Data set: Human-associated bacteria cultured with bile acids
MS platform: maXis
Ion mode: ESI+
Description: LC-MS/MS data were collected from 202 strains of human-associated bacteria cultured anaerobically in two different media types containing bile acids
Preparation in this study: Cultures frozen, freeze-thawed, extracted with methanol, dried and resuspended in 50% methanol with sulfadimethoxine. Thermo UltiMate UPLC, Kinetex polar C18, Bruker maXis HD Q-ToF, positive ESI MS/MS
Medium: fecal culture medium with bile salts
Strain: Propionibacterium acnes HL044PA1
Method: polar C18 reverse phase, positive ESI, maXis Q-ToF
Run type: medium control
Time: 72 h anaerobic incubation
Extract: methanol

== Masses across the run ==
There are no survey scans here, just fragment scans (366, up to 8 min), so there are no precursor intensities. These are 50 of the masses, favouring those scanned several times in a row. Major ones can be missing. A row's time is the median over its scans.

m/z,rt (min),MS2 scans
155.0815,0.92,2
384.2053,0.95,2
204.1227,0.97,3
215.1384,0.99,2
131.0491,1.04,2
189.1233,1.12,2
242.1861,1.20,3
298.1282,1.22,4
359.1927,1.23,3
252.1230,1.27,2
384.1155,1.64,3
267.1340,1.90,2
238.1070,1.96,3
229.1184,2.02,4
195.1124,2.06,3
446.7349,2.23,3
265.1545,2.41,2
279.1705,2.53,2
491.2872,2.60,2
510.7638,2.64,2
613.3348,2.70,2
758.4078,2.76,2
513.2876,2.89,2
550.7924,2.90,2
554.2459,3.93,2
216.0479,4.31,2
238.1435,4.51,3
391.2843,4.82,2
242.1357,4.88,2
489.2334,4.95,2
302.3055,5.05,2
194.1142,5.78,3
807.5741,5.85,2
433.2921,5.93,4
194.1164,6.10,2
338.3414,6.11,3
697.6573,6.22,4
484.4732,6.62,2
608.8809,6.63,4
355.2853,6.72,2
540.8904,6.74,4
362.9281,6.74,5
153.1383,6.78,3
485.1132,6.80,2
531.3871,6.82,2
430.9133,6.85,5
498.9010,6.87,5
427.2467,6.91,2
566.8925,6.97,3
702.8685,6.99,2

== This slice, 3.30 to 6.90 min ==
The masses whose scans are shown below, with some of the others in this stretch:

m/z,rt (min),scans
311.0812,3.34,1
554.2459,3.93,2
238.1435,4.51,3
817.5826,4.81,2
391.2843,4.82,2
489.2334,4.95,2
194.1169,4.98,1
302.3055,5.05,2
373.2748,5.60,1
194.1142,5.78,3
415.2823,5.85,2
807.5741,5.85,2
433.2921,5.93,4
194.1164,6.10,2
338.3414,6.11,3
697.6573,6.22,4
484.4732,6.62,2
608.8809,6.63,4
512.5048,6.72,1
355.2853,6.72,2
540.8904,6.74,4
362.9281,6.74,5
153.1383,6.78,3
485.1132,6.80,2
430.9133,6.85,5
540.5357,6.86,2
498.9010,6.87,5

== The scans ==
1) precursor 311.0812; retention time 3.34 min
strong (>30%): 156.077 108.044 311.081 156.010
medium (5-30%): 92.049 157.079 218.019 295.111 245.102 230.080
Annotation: Tentative: Sulfadimethoxine (C12H14N4O4S, [M+H]+), COc1cc(NS(=O)(=O)c2ccc(N)cc2)nc(OC)n1, or a close isomer. Ambiguous: Sulfadoxine (COc1ncnc(NS(=O)(=O)c2ccc(N)cc2)c1OC) fits too.
Assigned peaks: m/z 311.081 C12H15N4O4S+ precursor; m/z 245.102 C12H13N4O2+ loss of H2O2S; m/z 156.077 C6H10N3O2+ loss of C6H5NO2S; m/z 156.010 C4H4N4OS+•; m/z 108.044 C6H6NO+; m/z 92.049 C6H6N+

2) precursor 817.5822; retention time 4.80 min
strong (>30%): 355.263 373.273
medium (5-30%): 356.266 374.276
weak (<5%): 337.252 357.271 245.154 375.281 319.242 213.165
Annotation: The ion is C48H81O10+. Likely class: Steroids and steroid derivatives.
Assigned peaks: m/z 373.273 C24H37O3+; m/z 355.263 C24H35O2+; m/z 337.252 C24H33O+

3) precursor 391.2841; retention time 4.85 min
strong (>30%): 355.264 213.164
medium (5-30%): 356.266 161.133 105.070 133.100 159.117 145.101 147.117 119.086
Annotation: Level 2: cholic acid | C24H40O5 | [M+H-H2O]+ | CC(CCC(=O)O)C1CCC2C3C(O)CC4CC(O)CCC4(C)C3CC(O)C12C Ambiguous: CC(CCC(=O)O)C1CCC2(O)C3C(O)CC4CC(O)CCC4(C)C3CCC12C fits too.
Assigned peaks: m/z 355.264 C24H35O2+ loss of 2 H2O; m/z 213.164 C16H21+ loss of C8H18O4; m/z 161.133 C12H17+; m/z 159.117 C12H15+; m/z 147.117 C11H15+; m/z 145.101 C11H13+; m/z 133.100 C10H13+; m/z 119.086 C9H11+; m/z 105.070 C8H9+

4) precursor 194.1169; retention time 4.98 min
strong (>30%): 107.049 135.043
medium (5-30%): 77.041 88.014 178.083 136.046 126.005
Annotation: The ion is C11H16NO2+.
Assigned peaks: m/z 135.043 C8H7O2+ loss of C3H9N; m/z 107.049 C7H7O+ loss of C4H9NO

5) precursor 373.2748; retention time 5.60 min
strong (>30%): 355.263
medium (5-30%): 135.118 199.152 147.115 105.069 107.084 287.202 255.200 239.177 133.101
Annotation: The ion is C24H37O3+. Likely class: Steroids and steroid derivatives.
Assigned peaks: m/z 355.263 C24H35O2+ loss of H2O; m/z 287.202 C19H27O2+ loss of C5H10O; m/z 133.101 C10H13+; m/z 105.069 C8H9+

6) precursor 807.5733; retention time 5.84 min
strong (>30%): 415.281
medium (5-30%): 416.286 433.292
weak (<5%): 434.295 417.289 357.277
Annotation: The ion is C48H80NaO8+. Likely class: Steroids and steroid derivatives.
Assigned peaks: m/z 433.292 C24H42NaO5+; m/z 415.281 C24H40NaO4+

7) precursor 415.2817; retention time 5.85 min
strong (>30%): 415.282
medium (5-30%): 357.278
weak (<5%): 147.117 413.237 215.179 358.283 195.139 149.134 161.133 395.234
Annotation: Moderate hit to Deoxycholic acid, CC(CCC(=O)O)C1CCC2C3CCC4CC(O)CCC4(C)C3CC(O)C12C; C24H40O4 as [M+Na]+. The formula is firmer than the structure. The isomer Isodeoxycholic acid (CC(CCC(=O)O)C1CCC2C3C(O)CC4CCCCC4(C)C3CC(O)C12C) fits about as well.
Assigned peaks: m/z 415.282 C24H40NaO4+ precursor; m/z 215.179 C16H23+; m/z 161.133 C12H17+; m/z 147.117 C11H15+

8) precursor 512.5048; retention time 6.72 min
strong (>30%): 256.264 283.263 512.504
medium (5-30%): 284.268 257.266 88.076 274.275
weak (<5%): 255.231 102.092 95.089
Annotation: The ion is C32H66NO3+.
Assigned peaks: m/z 512.504 C32H66NO3+ precursor; m/z 283.263 C18H35O2+; m/z 274.275 C16H36NO2+; m/z 256.264 C16H34NO+; m/z 255.231 C16H31O2+; m/z 88.076 C4H10NO+

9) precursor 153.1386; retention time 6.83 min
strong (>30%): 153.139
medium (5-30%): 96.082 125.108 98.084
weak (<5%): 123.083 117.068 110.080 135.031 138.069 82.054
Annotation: The ion is C9H17N2+. Likely class: Azepanes.
Assigned peaks: m/z 153.139 C9H17N2+ precursor; m/z 125.108 C7H13N2+ loss of C2H4; m/z 96.082 C6H10N+ loss of C3H7N

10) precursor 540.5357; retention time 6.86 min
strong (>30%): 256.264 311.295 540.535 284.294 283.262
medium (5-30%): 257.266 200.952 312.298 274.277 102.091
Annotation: The ion is C34H70NO3+.
Assigned peaks: m/z 540.535 C34H70NO3+ precursor; m/z 311.295 C20H39O2+; m/z 284.294 C18H38NO+; m/z 283.262 C18H35O2+; m/z 256.264 C16H34NO+; m/z 102.091 C5H12NO+

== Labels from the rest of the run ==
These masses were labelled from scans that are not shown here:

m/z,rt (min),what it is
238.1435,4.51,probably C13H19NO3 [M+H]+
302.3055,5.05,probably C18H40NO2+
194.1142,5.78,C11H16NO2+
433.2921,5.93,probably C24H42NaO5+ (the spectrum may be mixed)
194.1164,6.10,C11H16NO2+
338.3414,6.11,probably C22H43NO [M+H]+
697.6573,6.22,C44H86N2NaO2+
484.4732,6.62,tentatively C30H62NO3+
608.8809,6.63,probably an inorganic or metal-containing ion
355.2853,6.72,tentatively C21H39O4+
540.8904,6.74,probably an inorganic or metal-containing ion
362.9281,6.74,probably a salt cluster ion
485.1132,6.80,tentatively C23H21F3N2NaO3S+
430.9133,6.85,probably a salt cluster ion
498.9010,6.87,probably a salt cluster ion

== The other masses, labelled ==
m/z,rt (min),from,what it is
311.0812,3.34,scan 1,"tentatively Sulfadimethoxine or an isomer, C12H14N4O4S [M+H]+, often an added standard"
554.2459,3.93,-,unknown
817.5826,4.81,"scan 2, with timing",probably [2M+H]+ of the molecule that gives 391.2843 (putatively cholic acid or an isomer)
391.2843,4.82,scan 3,"putatively cholic acid or an isomer, C24H40O5 [M+H-H2O]+"
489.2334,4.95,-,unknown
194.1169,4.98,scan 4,C11H16NO2+
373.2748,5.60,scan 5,C24H37O3+
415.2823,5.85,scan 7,"tentatively Deoxycholic acid or an isomer, C24H40O4 [M+Na]+"
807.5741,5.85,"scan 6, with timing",probably [2M+Na]+ of the molecule that gives 415.2823 (tentatively Deoxycholic acid or an isomer)
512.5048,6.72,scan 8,C32H66NO3+
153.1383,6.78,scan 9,C9H17N2+
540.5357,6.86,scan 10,C34H70NO3+

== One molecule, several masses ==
- At 4.82 min, 2 masses probably come from one molecule, putatively cholic acid or an isomer (C24H40O5): 391.2843 [M+H-H2O]+ and 817.5826 [2M+H]+.
- At 5.85 min, 2 masses probably come from one molecule, tentatively Deoxycholic acid or an isomer (C24H40O4): 415.2823 [M+Na]+ and 807.5741 [2M+Na]+.